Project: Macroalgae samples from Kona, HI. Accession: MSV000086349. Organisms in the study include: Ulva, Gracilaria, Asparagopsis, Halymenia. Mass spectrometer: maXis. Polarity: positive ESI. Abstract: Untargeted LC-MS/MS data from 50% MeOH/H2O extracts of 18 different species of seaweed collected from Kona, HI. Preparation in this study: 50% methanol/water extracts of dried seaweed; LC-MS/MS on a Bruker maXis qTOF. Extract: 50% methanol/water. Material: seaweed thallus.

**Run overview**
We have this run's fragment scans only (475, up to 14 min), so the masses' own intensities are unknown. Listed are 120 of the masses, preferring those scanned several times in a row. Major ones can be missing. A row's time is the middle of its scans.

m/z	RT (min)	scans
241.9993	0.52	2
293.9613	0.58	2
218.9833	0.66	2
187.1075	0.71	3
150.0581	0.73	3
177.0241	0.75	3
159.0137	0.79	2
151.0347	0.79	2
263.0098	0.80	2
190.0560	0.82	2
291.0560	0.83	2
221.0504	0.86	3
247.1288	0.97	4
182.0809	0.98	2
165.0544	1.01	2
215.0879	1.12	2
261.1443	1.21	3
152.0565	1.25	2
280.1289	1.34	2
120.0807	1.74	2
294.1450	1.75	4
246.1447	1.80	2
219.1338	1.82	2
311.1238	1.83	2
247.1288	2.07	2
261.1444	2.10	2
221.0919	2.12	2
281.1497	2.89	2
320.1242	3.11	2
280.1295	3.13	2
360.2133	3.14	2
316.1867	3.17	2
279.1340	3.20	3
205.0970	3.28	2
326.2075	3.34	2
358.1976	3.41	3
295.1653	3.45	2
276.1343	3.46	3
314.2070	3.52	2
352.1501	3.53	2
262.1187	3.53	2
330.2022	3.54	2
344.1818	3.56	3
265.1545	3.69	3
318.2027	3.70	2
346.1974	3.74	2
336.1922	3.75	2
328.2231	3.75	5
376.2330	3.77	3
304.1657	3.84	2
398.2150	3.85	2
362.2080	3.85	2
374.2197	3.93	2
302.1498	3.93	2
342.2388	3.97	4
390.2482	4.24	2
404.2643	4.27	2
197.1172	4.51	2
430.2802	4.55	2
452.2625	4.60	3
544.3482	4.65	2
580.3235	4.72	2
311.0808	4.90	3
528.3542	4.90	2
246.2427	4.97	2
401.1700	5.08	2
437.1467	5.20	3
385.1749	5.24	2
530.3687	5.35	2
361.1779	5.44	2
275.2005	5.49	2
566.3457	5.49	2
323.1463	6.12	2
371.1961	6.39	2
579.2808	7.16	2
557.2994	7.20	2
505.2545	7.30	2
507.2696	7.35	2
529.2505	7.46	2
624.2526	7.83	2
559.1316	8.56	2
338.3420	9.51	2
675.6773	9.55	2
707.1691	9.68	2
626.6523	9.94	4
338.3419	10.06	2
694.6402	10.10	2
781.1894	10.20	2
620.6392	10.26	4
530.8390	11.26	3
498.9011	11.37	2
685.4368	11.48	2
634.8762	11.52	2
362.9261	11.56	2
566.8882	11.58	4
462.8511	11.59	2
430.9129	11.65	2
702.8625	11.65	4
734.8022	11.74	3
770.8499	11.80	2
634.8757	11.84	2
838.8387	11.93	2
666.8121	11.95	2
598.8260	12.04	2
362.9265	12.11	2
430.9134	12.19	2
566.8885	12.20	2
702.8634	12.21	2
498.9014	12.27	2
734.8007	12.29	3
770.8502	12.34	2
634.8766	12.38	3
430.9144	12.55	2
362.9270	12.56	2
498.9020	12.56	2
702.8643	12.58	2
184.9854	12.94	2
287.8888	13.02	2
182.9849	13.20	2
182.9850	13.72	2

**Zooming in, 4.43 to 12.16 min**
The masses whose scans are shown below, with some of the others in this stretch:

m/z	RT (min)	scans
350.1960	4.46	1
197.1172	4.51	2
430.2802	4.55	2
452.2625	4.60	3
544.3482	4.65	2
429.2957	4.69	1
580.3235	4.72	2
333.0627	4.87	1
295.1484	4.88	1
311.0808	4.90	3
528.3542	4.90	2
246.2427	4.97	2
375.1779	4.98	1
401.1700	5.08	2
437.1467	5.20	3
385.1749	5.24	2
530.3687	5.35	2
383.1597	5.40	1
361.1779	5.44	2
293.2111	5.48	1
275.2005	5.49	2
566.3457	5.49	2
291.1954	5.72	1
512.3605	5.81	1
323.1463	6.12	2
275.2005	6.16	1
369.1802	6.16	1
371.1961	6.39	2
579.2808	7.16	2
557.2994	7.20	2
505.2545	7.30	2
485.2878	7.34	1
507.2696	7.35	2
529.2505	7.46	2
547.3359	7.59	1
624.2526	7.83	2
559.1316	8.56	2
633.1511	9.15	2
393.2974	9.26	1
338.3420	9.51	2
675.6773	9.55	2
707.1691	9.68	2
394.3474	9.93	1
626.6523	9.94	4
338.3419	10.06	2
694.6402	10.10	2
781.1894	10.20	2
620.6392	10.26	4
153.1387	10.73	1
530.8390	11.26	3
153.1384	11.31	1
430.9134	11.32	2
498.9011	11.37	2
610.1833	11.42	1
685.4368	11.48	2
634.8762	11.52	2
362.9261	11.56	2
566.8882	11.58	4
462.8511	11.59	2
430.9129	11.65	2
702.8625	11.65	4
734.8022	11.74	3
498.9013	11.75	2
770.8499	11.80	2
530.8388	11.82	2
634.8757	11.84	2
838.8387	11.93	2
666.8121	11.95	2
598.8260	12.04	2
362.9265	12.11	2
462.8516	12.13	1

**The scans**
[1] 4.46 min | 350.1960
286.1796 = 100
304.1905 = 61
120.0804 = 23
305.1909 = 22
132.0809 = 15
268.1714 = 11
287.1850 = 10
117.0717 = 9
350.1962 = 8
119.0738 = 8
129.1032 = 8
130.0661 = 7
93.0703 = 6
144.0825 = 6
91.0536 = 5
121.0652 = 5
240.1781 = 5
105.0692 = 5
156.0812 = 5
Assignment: C19H28NO5+; most likely C19H27NO5 as [M+H]+. No structure assigned.
Annotated peaks: 350.1962: C19H28NO5+ (precursor); 304.1905: C18H26NO3+ (loss of CH2O2); 286.1796: C18H24NO2+ (loss of CH2O2 + H2O); 156.0812: C11H10N+ (loss of C8H18O5); 132.0809: C9H10N+; 121.0652: C8H9O+; 120.0804: C8H10N+; 105.0692: C8H9+; 93.0703: C7H9+; 91.0536: C7H7+

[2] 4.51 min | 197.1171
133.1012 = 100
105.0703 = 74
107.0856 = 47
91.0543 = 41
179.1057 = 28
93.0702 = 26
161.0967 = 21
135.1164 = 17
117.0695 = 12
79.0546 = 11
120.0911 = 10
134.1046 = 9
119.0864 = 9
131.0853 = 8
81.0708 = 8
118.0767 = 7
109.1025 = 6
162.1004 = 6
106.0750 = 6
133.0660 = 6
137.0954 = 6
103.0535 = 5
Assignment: Level 2: Loliolide | C11H16O3 | [M+H]+ | CC1(C)CC(O)CC2(C)OC(=O)C=C12.
Annotated peaks: 179.1057: C11H15O2+ (loss of H2O); 161.0967: C11H13O+ (loss of 2 H2O); 137.0954: C9H13O+ (loss of C2H4O2); 135.1164: C10H15+ (loss of CH2O3); 133.1012: C10H13+ (loss of CH2O2 + H2O); 131.0853: C10H11+; 119.0864: C9H11+ (loss of C2H6O3); 117.0695: C9H9+; 107.0856: C8H11+ (loss of C3H6O3); 105.0703: C8H9+ (loss of C3H8O3); 103.0535: C8H7+; 93.0702: C7H9+ (loss of C4H8O3); 91.0543: C7H7+ (loss of C4H10O3); 81.0708: C6H9+ (loss of C5H8O3); 79.0546: C6H7+ (loss of C5H10O3)

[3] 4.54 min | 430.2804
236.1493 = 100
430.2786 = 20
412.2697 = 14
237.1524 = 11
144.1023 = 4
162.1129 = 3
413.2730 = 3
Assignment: C22H40NO7+; most likely C22H39NO7 as [M+H]+. No structure assigned.
Annotated peaks: 430.2786: C22H40NO7+ (precursor); 412.2697: C22H38NO6+ (loss of H2O); 236.1493: C10H22NO5+ (loss of C12H18O2)

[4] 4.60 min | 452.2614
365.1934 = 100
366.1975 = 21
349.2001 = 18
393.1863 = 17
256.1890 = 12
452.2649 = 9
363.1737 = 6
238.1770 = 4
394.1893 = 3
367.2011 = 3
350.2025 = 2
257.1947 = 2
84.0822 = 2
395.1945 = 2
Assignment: Appears at about the same time as scan 3, and the two masses fit one molecule, C22H39NO7, as [M+H]+ there and [M+Na]+ here. The ion is then C22H39NNaO7+.
Annotated peaks: 452.2649: C22H39NNaO7+ (precursor); 365.1934: C18H30NaO6+ (loss of C4H9NO); 349.2001: C20H29O5+; 256.1890: C12H27NNaO3+ (loss of C10H12O4)

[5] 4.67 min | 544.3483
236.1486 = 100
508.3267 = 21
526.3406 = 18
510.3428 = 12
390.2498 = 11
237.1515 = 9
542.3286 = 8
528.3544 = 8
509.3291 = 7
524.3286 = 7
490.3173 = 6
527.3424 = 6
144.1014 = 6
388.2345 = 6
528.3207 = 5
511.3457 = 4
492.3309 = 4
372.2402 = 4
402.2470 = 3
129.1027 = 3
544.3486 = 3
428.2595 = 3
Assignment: C28H50NO9+; most likely C28H49NO9 as [M+H]+. No structure assigned.
Annotated peaks: 544.3486: C28H50NO9+ (precursor); 508.3267: C28H46NO7+ (loss of 2 H2O); 490.3173: C28H44NO6+ (loss of 3 H2O); 390.2498: C19H36NO7+ (loss of C9H14O2); 388.2345: C19H34NO7+ (loss of C9H16O2); 236.1486: C10H22NO5+; 144.1014: C7H14NO2+

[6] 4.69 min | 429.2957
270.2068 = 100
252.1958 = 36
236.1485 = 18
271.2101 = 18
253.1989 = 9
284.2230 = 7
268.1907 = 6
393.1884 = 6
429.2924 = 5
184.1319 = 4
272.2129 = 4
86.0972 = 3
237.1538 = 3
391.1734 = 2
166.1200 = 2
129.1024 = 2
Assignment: Best ion formula, uncertain: C22H41N2O6+.
Annotated peaks: 429.2924: C22H41N2O6+ (precursor); 284.2230: C16H30NO3+ (loss of C6H11NO3); 270.2068: C15H28NO3+ (loss of C7H13NO3); 268.1907: C15H26NO3+ (loss of C7H15NO3); 252.1958: C15H26NO2+ (loss of C7H15NO4); 236.1485: C10H22NO5+ (loss of C12H19NO)

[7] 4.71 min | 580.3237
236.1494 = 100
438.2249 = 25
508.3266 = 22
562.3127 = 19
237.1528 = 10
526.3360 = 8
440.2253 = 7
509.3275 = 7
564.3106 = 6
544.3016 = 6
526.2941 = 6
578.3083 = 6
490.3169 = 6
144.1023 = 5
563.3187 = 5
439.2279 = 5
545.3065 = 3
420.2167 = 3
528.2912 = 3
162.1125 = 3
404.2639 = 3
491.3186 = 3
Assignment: Losses from the precursor: H2O to 562.3127. Small ions: 144.1023 C7H14NO2+. Formula: undetermined. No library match.

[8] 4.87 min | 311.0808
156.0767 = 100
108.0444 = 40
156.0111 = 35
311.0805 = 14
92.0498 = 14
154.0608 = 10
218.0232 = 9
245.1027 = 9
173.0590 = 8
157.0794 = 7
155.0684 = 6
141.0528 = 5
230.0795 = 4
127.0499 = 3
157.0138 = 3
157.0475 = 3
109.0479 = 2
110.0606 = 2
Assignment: [M+H]+ of C12H14N4O4S, probably Sulfadimethoxine, COc1cc(NS(=O)(=O)c2ccc(N)cc2)nc(OC)n1.
Annotated peaks: 311.0805: C12H15N4O4S+ (precursor); 245.1027: C12H13N4O2+ (loss of H2O2S); 218.0232: C6H8N3O4S+ (piece *S(=O)(=O)Nc1cc(OC)nc(OC)n1); 156.0767: C6H10N3O2+ (piece *Nc1cc(OC)nc(OC)n1); 156.0111: C6H6NO2S+ (piece *S(=O)(=O)c1ccc(N)cc1); 154.0608: C6H8N3O2+ (piece *Nc1cc(OC)nc(OC)n1); 108.0444: C6H6NO+; 92.0498: C6H6N+ (piece *c1ccc(N)cc1)
Ranked candidates for C12H14N4O4S [M+H]+: Sulfadimethoxine, COc1cc(NS(=O)(=O)c2ccc(N)cc2)nc(OC)n1 (0.79); sulphamoprine, COc1cc(OC)nc(NS(=O)(=O)c2ccc(N)cc2)n1 (0.09); Sulfadoxine, COc1ncnc(NS(=O)(=O)c2ccc(N)cc2)c1OC (0.05); not listed (0.07)

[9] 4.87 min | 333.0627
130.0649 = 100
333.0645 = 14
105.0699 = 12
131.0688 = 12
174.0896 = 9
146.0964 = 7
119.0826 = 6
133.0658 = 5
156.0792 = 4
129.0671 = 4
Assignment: Elutes with scan 8, and together they fit one molecule, C12H14N4O4S, as [M+H]+ there and [M+Na]+ here. [M+Na]+ of C12H14N4O4S, probably Sulfadimethoxine, COc1cc(NS(=O)(=O)c2ccc(N)cc2)nc(OC)n1. Class: Benzene and substituted derivatives. Another ion of the same compound would help confirm this.
Annotated peaks: 333.0645: C12H14N4NaO4S+ (precursor); 174.0896: C9H13NNaO+ (loss of C3HN3O3S); 146.0964: C10H12N+ (loss of C2H2N3NaO4S); 130.0649: C9H8N+; 105.0699: C8H9+

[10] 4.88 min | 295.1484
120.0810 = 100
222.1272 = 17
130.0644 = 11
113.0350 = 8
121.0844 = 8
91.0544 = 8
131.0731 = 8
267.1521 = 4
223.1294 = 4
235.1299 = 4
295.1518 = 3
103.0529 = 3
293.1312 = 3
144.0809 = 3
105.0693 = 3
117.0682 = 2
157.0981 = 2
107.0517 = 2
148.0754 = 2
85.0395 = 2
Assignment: Small ions: 120.0810 C8H10N+, 113.0350 C4H5N2O2+, 91.0544 C7H7+. Formula: undetermined. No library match.

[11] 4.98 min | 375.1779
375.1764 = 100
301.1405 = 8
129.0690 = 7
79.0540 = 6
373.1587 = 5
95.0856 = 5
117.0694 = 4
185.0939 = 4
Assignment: Best ion formula, uncertain: C19H28NaO6+.
Annotated peaks: 375.1764: C19H28NaO6+ (precursor); 301.1405: C16H22NaO4+ (loss of C3H6O2); 185.0939: C11H14NaO+ (loss of C8H14O5); 129.0690: C10H9+; 117.0694: C9H9+; 95.0856: C7H11+; 79.0540: C6H7+

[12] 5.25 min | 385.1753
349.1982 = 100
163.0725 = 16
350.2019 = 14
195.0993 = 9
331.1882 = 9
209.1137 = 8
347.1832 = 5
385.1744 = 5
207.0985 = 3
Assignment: C18H31ClNaO5+; most likely C18H31ClO5 as [M+Na]+. No structure assigned.
Annotated peaks: 385.1744: C18H31ClNaO5+ (precursor); 349.1982: C18H30NaO5+ (loss of HCl); 195.0993: C9H16NaO3+ (loss of C9H15ClO2); 163.0725: C8H12NaO2+

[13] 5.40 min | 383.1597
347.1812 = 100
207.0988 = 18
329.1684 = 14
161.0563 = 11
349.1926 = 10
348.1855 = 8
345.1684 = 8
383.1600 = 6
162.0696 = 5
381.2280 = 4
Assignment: Best ion formula, uncertain: C18H29ClNaO5+.

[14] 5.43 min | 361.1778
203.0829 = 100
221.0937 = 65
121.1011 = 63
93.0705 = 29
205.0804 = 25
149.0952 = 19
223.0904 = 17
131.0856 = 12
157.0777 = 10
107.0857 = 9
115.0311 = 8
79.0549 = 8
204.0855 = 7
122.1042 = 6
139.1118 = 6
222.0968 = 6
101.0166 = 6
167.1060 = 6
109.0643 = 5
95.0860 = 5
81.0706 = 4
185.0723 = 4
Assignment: Small ions: 139.1118 C9H15O+, 131.0856 C10H11+, 121.1011 C9H13+, 107.0857 C8H11+, 93.0705 C7H9+, 79.0549 C6H7+. Formula: undetermined. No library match.

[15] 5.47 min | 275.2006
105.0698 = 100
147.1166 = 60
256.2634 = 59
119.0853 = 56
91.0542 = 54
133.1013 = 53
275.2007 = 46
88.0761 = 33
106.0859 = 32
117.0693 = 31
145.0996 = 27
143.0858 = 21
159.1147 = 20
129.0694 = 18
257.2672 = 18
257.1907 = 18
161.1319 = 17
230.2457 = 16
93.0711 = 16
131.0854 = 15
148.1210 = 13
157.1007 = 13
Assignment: The ion is C18H27O2+. Class: Fatty Acyls.
Annotated peaks: 275.2007: C18H27O2+ (precursor); 257.1907: C18H25O+ (loss of H2O); 161.1319: C12H17+ (loss of C6H10O2); 157.1007: C12H13+ (loss of C6H14O2); 147.1166: C11H15+ (loss of C7H12O2); 143.0858: C11H11+ (loss of C7H16O2); 133.1013: C10H13+ (loss of C8H14O2); 131.0854: C10H11+ (loss of C8H16O2); 129.0694: C10H9+ (loss of C8H18O2); 119.0853: C9H11+ (loss of C9H16O2); 117.0693: C9H9+ (loss of C9H18O2); 105.0698: C8H9+ (loss of C10H18O2); 91.0542: C7H7+ (loss of C11H20O2)

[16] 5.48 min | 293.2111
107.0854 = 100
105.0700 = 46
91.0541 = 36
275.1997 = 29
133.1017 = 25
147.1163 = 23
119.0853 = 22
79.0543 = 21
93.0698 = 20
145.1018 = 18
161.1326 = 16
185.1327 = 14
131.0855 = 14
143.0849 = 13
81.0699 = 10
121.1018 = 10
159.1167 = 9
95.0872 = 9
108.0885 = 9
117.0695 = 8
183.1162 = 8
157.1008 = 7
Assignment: C18H29O3+; most likely C18H28O3 as [M+H]+. No structure assigned.
Annotated peaks: 275.1997: C18H27O2+ (loss of H2O); 161.1326: C12H17+ (loss of C6H12O3); 159.1167: C12H15+ (loss of C6H14O3); 157.1008: C12H13+; 147.1163: C11H15+ (loss of C7H14O3); 145.1018: C11H13+ (loss of C7H16O3); 143.0849: C11H11+; 133.1017: C10H13+ (loss of C8H16O3); 131.0855: C10H11+ (loss of C8H18O3); 121.1018: C9H13+ (loss of C9H16O3); 119.0853: C9H11+ (loss of C9H18O3); 117.0695: C9H9+ (loss of C9H20O3); 107.0854: C8H11+ (loss of C10H18O3); 105.0700: C8H9+ (loss of C10H20O3); 93.0698: C7H9+; 91.0541: C7H7+; 81.0699: C6H9+; 79.0543: C6H7+

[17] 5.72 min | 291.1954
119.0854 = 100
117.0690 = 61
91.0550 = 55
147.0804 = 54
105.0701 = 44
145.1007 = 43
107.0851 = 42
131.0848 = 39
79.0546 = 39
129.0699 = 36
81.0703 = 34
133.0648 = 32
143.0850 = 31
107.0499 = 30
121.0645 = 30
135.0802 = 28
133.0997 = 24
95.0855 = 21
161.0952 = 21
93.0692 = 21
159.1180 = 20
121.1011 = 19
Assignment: The ion is C18H27O3+.
Annotated peaks: 161.0952: C11H13O+ (loss of C7H14O2); 147.0804: C10H11O+ (loss of C8H16O2); 145.1007: C11H13+ (loss of C7H14O3); 143.0850: C11H11+ (loss of C7H16O3); 135.0802: C9H11O+ (loss of C9H16O2); 133.0648: C9H9O+ (loss of C9H18O2); 131.0848: C10H11+ (loss of C8H16O3); 129.0699: C10H9+ (loss of C8H18O3); 121.1011: C9H13+ (loss of C9H14O3); 121.0645: C8H9O+ (loss of C10H18O2); 119.0854: C9H11+ (loss of C9H16O3); 117.0690: C9H9+ (loss of C9H18O3); 107.0851: C8H11+ (loss of C10H16O3); 107.0499: C7H7O+ (loss of C11H20O2); 105.0701: C8H9+ (loss of C10H18O3); 95.0855: C7H11+ (loss of C11H16O3); 93.0692: C7H9+ (loss of C11H18O3); 91.0550: C7H7+; 81.0703: C6H9+; 79.0546: C6H7+

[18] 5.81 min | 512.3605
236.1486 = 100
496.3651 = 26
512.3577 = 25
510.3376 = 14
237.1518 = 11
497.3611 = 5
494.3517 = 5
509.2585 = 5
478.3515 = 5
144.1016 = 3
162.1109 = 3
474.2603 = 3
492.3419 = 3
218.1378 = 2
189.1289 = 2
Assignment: Ranked ion formulas (unconfirmed): C28H50NO7+, score 0.44. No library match.

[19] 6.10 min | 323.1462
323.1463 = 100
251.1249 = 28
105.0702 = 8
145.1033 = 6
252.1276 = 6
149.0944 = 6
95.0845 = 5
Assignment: The ion is C15H24NaO6+.
Annotated peaks: 323.1463: C15H24NaO6+ (precursor); 251.1249: C12H20NaO4+ (loss of C3H4O2); 149.0944: C8H14NaO+ (loss of C7H10O5); 105.0702: C8H9+; 95.0845: C7H11+

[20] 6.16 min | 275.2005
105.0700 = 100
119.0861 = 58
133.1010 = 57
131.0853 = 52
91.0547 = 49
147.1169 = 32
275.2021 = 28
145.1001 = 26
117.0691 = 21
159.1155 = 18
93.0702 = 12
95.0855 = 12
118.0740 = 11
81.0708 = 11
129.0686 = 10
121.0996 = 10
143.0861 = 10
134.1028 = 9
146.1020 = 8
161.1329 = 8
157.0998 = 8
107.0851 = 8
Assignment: The ion is C18H27O2+.
Annotated peaks: 275.2021: C18H27O2+ (precursor); 161.1329: C12H17+ (loss of C6H10O2); 147.1169: C11H15+ (loss of C7H12O2); 143.0861: C11H11+ (loss of C7H16O2); 133.1010: C10H13+ (loss of C8H14O2); 131.0853: C10H11+ (loss of C8H16O2); 119.0861: C9H11+ (loss of C9H16O2); 117.0691: C9H9+ (loss of C9H18O2); 107.0851: C8H11+ (loss of C10H16O2); 105.0700: C8H9+ (loss of C10H18O2); 95.0855: C7H11+ (loss of C11H16O2); 93.0702: C7H9+ (loss of C11H18O2); 91.0547: C7H7+ (loss of C11H20O2); 81.0708: C6H9+ (loss of C12H18O2)

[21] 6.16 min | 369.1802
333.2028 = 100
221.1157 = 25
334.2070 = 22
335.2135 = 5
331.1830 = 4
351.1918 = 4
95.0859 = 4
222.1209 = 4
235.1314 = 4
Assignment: C18H31ClNaO4+; most likely C18H31ClO4 as [M+Na]+. No structure assigned.
Annotated peaks: 333.2028: C18H30NaO4+ (loss of HCl); 221.1157: C11H18NaO3+ (loss of C7H13ClO)

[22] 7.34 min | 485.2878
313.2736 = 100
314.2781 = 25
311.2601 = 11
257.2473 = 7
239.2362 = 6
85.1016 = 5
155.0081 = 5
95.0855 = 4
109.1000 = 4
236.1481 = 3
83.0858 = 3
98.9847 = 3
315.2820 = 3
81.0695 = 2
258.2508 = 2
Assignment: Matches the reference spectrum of LPG 16:0: C22H45O9P, ion [M+H]+.
Annotated peaks: 313.2736: C19H37O3+ (loss of C3H9O6P); 257.2473: C16H33O2+; 239.2362: C16H31O+

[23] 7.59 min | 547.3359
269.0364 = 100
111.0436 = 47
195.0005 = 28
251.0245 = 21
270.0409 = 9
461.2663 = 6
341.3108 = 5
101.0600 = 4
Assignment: Ranked ion formulas (unconfirmed): C28H48N2NaO7+, score 0.15. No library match.

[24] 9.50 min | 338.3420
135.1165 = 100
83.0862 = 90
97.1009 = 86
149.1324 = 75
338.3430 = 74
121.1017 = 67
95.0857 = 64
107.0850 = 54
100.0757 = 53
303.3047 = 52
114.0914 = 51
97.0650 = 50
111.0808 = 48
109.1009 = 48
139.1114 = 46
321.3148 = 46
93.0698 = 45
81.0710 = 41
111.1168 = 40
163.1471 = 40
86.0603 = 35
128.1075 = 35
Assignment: The ion is C22H44NO+. Class: Fatty Acyls.
Annotated peaks: 338.3430: C22H44NO+ (precursor); 321.3148: C22H41O+ (loss of NH3); 303.3047: C22H39+ (loss of H2O + NH3); 163.1471: C12H19+; 149.1324: C11H17+; 139.1114: C9H15O+ (loss of C13H29N); 135.1165: C10H15+; 128.1075: C7H14NO+; 121.1017: C9H13+; 114.0914: C6H12NO+; 111.1168: C8H15+; 111.0808: C7H11O+; 109.1009: C8H13+; 107.0850: C8H11+; 100.0757: C5H10NO+; 97.1009: C7H13+; 97.0650: C6H9O+; 95.0857: C7H11+; 93.0698: C7H9+; 86.0603: C4H8NO+; 83.0862: C6H11+

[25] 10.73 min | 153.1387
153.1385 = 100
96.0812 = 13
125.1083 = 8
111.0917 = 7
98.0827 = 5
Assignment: The ion is C9H17N2+.
Annotated peaks: 153.1385: C9H17N2+ (precursor); 111.0917: C6H11N2+ (loss of C3H6); 96.0812: C6H10N+ (loss of C3H7N)

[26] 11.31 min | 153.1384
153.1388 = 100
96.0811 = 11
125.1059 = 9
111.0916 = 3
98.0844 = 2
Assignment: The ion is C9H17N2+.
Annotated peaks: 153.1388: C9H17N2+ (precursor); 111.0916: C6H11N2+ (loss of C3H6); 96.0811: C6H10N+ (loss of C3H7N)

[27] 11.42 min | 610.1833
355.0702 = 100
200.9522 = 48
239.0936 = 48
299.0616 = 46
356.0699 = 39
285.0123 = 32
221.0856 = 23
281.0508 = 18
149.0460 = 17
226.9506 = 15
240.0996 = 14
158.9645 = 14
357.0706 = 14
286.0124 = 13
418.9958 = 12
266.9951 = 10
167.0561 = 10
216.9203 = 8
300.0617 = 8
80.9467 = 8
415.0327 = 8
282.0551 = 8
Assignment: Small ions: 167.0561 C6H7N4O2+, 149.0460 C6H5N4O+. Formula: undetermined. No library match.

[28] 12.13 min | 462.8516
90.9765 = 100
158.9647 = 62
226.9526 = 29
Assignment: Probably not a sample metabolite as such: salt cluster ion, C4H8O10Cl2Na6K+.

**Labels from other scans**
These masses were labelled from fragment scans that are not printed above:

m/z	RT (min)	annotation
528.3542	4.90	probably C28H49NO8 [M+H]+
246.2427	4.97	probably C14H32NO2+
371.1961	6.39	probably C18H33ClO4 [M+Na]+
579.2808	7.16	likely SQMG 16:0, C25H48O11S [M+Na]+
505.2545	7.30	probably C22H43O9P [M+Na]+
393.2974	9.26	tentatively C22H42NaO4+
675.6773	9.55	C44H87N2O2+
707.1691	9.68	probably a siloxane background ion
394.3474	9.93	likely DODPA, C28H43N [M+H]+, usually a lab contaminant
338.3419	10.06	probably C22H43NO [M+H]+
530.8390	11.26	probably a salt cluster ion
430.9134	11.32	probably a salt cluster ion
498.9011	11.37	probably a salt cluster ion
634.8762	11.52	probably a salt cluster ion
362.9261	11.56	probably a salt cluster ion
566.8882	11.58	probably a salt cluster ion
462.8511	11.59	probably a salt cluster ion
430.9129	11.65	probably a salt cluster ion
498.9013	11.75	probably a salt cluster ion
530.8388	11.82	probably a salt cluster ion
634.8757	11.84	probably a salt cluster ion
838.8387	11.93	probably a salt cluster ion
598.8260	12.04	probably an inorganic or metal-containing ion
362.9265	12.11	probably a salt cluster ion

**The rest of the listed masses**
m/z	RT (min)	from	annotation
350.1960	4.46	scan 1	probably C19H27NO5 [M+H]+
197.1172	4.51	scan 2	putatively Loliolide, C11H16O3 [M+H]+
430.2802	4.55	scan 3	probably C22H39NO7 [M+H]+
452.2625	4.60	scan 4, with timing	probably [M+Na]+ of the molecule that gives 430.2802 (C22H39NO7)
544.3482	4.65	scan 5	probably C28H49NO9 [M+H]+
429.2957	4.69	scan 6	tentatively C22H41N2O6+
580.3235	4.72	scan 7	unknown
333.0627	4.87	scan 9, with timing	probably [M+Na]+ of the molecule that gives 311.0808 (likely Sulfadimethoxine), often an added standard
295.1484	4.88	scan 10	unknown
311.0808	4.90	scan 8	likely Sulfadimethoxine, C12H14N4O4S [M+H]+, often an added standard
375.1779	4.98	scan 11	tentatively C19H28NaO6+
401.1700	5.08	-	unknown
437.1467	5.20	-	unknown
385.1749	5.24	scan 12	probably C18H31ClO5 [M+Na]+
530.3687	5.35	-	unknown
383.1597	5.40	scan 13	tentatively C18H29ClNaO5+
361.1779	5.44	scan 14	unknown
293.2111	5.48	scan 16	probably C18H28O3 [M+H]+
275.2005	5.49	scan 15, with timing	probably [M+H-H2O]+ of the molecule that gives 293.2111 (C18H28O3)
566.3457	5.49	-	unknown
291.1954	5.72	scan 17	C18H27O3+
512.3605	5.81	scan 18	unknown
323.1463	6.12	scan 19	C15H24NaO6+
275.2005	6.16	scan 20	C18H27O2+
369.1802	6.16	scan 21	probably C18H31ClO4 [M+Na]+
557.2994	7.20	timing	probably [M+H]+ of the molecule that gives 579.2808 (likely SQMG 16:0)
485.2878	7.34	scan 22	putatively LPG 16:0, C22H45O9P [M+H]+
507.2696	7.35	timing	probably [M+Na]+ of the molecule that gives 485.2878 (putatively LPG 16:0)
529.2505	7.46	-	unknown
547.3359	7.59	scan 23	unknown
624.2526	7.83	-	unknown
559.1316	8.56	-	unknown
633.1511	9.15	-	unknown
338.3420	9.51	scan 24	C22H44NO+
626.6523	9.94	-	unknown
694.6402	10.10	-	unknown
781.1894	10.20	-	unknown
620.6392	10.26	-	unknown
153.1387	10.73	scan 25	C9H17N2+
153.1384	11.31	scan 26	C9H17N2+
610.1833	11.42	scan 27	unknown
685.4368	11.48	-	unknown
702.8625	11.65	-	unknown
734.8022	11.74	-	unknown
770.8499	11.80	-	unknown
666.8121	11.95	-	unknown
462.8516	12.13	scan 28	probably a salt cluster ion

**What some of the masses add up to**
- At 4.55 min, 2 masses probably come from one molecule, C22H39NO7: 430.2802 [M+H]+ and 452.2625 [M+Na]+.
- At 4.90 min, 2 masses probably come from one molecule, likely Sulfadimethoxine (C12H14N4O4S), often an added standard: 311.0808 [M+H]+ and 333.0627 [M+Na]+.
- At 5.48 min, 2 masses probably come from one molecule, C18H28O3: 293.2111 [M+H]+ and 275.2005 [M+H-H2O]+.
- At 7.16 min, 2 masses probably come from one molecule, likely SQMG 16:0 (C25H48O11S): 579.2808 [M+Na]+ and 557.2994 [M+H]+.
- At 7.34 min, 2 masses probably come from one molecule, putatively LPG 16:0 (C22H45O9P): 485.2878 [M+H]+ and 507.2696 [M+Na]+.